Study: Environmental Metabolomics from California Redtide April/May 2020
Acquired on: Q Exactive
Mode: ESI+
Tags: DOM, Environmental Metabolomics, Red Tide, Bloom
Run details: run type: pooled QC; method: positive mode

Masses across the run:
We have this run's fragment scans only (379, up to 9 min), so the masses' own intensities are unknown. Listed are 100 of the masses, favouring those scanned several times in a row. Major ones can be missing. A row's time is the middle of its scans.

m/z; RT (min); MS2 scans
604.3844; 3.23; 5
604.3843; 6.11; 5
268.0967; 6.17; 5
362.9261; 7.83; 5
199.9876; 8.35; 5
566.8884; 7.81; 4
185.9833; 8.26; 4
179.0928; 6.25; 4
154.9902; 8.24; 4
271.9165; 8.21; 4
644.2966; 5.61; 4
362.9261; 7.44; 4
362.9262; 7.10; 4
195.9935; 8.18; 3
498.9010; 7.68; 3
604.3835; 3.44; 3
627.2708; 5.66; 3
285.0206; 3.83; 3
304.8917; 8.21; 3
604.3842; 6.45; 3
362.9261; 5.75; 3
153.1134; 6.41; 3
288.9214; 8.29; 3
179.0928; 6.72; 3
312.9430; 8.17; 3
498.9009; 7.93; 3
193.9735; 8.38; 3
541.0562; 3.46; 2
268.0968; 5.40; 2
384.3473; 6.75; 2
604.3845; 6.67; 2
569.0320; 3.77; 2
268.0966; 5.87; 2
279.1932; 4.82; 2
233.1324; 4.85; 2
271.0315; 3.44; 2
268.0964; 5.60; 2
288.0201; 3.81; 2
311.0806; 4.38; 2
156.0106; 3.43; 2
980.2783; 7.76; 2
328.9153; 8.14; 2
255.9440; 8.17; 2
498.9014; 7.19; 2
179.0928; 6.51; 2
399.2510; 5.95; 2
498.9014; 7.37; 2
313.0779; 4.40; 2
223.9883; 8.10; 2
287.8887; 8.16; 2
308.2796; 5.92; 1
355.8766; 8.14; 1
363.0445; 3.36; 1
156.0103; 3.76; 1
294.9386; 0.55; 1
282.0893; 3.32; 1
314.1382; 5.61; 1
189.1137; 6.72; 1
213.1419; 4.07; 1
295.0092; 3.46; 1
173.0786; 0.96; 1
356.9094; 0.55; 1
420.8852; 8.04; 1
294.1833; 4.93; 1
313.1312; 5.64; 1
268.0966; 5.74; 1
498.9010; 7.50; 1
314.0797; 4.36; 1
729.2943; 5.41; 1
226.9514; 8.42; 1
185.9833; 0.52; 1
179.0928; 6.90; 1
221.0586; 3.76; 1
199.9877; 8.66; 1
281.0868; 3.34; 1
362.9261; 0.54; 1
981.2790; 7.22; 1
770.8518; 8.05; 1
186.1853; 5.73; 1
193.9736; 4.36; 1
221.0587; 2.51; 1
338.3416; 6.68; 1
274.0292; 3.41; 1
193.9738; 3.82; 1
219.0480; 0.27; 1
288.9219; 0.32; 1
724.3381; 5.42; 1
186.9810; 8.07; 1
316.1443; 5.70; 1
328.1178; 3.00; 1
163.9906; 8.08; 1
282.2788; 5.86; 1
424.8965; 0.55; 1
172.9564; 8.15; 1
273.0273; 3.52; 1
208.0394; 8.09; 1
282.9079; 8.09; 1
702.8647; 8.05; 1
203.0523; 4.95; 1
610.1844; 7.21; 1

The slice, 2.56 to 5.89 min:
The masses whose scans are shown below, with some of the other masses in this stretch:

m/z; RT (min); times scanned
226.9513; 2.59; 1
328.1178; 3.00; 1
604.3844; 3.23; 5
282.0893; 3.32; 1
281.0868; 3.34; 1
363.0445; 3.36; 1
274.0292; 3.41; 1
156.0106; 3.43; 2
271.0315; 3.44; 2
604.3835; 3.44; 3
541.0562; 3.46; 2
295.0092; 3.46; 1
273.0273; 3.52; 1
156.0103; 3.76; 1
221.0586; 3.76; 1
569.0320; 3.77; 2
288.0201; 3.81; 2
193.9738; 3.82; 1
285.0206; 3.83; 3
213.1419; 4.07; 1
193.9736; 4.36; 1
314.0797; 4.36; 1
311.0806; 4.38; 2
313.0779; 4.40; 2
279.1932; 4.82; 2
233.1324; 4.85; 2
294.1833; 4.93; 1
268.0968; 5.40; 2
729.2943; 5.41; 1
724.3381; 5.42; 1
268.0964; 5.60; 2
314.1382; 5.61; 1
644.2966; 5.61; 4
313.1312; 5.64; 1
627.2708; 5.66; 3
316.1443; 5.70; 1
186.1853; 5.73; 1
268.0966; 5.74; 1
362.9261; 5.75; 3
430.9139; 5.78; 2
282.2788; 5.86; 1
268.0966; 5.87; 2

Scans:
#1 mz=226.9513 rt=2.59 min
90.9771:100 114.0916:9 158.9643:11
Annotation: Likely salt cluster ion. Confidence 0.97.

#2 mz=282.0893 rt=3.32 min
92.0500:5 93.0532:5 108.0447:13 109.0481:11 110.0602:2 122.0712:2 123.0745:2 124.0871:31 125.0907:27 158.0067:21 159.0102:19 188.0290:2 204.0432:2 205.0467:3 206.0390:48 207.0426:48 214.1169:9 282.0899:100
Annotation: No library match. Formula: undetermined.

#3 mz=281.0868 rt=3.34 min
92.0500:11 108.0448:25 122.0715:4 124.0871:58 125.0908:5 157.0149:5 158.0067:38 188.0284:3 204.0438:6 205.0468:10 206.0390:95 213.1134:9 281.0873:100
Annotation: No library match. Formula: undetermined.

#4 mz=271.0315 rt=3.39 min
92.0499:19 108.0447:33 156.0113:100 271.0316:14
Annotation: [M+H]+, C9H10N4O2S2, c1(S(=O)(=O)Nc2nnc(C)s2)ccc(N)cc1, sulfamethizole [level 2]. Compound class: Benzene and substituted derivatives.
Fragment ions:
92.0499 C6H6N+
108.0447 C6H6NO+
156.0113 C6H6NO2S+
271.0316 C9H11N4O2S2+ precursor

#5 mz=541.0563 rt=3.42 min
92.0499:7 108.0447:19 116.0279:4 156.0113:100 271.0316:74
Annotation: Elutes with scan 4, and together they fit one molecule, C9H10N4O2S2, as [M+H]+ there and [2M+H]+ here. From this scan alone: Possibly a dimer of the ion at 271.0316. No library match. Formula: undetermined.

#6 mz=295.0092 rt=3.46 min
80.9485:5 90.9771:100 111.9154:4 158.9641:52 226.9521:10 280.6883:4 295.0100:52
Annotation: Likely inorganic or metal-containing ion. Confidence 0.65.

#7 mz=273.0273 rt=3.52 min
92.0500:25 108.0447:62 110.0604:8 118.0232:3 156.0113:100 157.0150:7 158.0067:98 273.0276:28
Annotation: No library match. Formula: undetermined.

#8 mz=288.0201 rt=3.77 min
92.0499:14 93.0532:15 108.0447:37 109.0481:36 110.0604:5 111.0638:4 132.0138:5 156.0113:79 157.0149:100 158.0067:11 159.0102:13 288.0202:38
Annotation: The ion is C10H11ClN3O3S+. Confidence 0.92.
Fragment ions:
92.0499 C6H6N+
108.0447 C6H6NO+
110.0604 C6H8NO+
156.0113 C6H6NO2S+
159.0102 C4H5N3O2S+•
288.0202 C10H11ClN3O3S+ precursor

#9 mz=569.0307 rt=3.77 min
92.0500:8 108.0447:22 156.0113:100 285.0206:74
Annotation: Possibly a dimer of the ion at 285.0206. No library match. Formula: undetermined.

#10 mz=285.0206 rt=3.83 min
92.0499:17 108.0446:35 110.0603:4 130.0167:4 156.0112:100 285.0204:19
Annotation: [M+H]+ of Sulfachloropyridazine (C10H9ClN4O2S); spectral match. Nc1ccc(S(=O)(=O)Nc2ccc(Cl)nn2)cc1. Class: Benzenoids / Benzene and substituted derivatives.
Fragment ions:
92.0499 C6H6N+
108.0446 C6H6NO+
110.0603 C6H8NO+
130.0167 C4H5ClN3+
156.0112 C6H6NO2S+
285.0204 C10H10ClN4O2S+ precursor

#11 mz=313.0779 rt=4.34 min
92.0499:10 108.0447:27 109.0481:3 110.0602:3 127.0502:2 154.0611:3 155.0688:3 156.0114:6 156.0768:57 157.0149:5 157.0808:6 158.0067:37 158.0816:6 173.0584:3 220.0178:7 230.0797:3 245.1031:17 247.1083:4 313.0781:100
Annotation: Tentatively Sulfadimethoxine, COc1cc(NS(=O)(=O)c2ccc(N)cc2)nc(OC)n1 (C12H14N4O4S, [M+H]+). Confidence 0.67. Likely class: Benzene and substituted derivatives. What was isolated is the M+2 isotope of that ion.

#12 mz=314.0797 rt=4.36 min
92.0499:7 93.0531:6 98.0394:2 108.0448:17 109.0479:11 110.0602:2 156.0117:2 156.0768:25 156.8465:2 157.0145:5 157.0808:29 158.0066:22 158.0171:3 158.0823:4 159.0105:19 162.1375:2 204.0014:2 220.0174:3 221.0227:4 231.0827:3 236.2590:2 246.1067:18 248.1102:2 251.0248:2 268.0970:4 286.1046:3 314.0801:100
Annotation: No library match. Formula: undetermined.

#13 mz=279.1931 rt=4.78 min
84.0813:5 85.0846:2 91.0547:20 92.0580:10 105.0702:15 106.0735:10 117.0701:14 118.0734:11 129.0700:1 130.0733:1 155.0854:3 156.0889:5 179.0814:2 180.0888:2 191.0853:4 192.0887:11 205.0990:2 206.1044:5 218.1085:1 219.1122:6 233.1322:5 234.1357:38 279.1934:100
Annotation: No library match. Formula: undetermined. Precursor loses C2H7N to 234.1357.

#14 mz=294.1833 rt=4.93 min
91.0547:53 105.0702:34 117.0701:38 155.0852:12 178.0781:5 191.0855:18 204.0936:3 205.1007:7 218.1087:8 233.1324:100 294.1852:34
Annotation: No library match. Formula: undetermined.

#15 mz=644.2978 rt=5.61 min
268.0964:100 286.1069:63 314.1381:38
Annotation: Ion formula probably C36H42N3O8+. This ion alone may not settle the call.

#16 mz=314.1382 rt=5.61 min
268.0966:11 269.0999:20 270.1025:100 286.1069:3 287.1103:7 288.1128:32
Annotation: The ion is C18H20NO4+. Much of the strong signal is not assigned to this ion.

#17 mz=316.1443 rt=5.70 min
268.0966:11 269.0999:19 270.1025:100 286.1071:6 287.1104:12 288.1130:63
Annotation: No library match. Candidate ion formulas, none certain: C20H18N3O+, score 0.75. If right, neutral C20H17N3O, [M+H]+. If C20H18N3O+: fragment formulas: 288.1130 C18H14N3O+, 270.1025 C18H12N3+. Precursor loses C2H4 to 288.1130, C2H6O to 270.1025.

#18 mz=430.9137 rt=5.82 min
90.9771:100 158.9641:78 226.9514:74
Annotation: Likely salt cluster ion. Confidence 0.84.

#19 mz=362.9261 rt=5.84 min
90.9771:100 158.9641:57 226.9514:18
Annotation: Likely salt cluster ion. Confidence 0.94.

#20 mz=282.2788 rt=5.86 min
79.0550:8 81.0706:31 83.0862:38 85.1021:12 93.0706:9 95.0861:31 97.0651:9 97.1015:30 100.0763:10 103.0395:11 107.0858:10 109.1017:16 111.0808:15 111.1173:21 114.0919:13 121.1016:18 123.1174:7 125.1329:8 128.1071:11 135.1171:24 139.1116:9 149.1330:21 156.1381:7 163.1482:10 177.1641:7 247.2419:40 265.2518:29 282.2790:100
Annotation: Tentatively the lipid FA 18:1 amide (C18H35NO, [M+H]+). Confidence 0.52.
Fragment ions:
79.0550 C6H7+
81.0706 C6H9+
83.0862 C6H11+
85.1021 C6H13+
93.0706 C7H9+
95.0861 C7H11+
97.0651 C6H9O+
97.1015 C7H13+
100.0763 C5H10NO+
107.0858 C8H11+
109.1017 C8H13+
111.0808 C7H11O+
111.1173 C8H15+
114.0919 C6H12NO+
121.1016 C9H13+
123.1174 C9H15+
125.1329 C9H17+
128.1071 C7H14NO+
135.1171 C10H15+
139.1116 C9H15O+
149.1330 C11H17+
156.1381 C9H18NO+
247.2419 C18H31+
282.2790 C18H36NO+ precursor

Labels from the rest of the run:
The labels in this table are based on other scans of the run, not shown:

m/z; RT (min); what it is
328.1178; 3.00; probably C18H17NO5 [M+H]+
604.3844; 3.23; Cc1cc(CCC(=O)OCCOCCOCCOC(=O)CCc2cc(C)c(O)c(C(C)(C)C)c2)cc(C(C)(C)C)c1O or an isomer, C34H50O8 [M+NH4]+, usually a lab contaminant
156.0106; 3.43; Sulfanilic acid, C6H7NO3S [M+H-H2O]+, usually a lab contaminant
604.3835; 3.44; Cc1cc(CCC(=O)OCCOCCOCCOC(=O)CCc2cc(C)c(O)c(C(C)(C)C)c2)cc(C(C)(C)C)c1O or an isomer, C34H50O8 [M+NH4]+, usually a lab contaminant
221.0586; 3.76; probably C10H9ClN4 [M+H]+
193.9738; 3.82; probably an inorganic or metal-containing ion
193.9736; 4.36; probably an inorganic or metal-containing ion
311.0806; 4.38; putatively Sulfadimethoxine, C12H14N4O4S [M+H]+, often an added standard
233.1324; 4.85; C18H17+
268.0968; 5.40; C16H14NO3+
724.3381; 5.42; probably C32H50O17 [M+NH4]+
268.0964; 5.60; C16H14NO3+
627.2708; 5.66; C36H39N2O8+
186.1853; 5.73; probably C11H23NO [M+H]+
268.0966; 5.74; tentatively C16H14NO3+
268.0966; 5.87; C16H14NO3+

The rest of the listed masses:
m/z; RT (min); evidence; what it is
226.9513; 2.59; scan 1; probably a salt cluster ion
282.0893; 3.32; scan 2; unknown
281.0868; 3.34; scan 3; unknown
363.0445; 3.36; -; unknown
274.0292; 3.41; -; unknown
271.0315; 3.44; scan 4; putatively sulfamethizole, C9H10N4O2S2 [M+H]+, often an added standard
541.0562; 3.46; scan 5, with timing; probably [2M+H]+ of the molecule that gives 271.0315 (putatively sulfamethizole), often an added standard
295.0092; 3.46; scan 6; probably an inorganic or metal-containing ion
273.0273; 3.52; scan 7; unknown
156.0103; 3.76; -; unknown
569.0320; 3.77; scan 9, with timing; probably [2M+H]+ of the molecule that gives 285.0206 (putatively Sulfachloropyridazine), often an added standard
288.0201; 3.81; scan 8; C10H11ClN3O3S+
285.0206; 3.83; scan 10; putatively Sulfachloropyridazine, C10H9ClN4O2S [M+H]+, often an added standard
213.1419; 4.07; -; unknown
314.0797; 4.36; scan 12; unknown
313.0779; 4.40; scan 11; perhaps an isotope peak of C12H15N4O4S+
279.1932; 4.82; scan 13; unknown
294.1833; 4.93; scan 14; unknown
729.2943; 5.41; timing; probably [M+Na]+ of the molecule that gives 724.3381 (C32H50O17)
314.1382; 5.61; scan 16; probably C18H20NO4+ (the spectrum may be mixed)
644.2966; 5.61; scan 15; tentatively C36H42N3O8+
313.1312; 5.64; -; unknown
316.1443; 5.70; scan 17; unknown
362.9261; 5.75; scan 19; probably a salt cluster ion
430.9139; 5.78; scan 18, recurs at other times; probably a salt cluster ion (perhaps background, or a peak's tail)
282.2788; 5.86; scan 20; tentatively FA 18:1 amide, C18H35NO [M+H]+, usually a lab contaminant

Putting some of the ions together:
- At 3.44 min, 2 masses probably come from one molecule, putatively sulfamethizole (C9H10N4O2S2), often an added standard: 271.0315 [M+H]+ and 541.0562 [2M+H]+.
- At 3.83 min, 2 masses probably come from one molecule, putatively Sulfachloropyridazine (C10H9ClN4O2S), often an added standard: 285.0206 [M+H]+ and 569.0320 [2M+H]+.
- At 5.42 min, 2 masses probably come from one molecule, C32H50O17: 724.3381 [M+NH4]+ and 729.2943 [M+Na]+.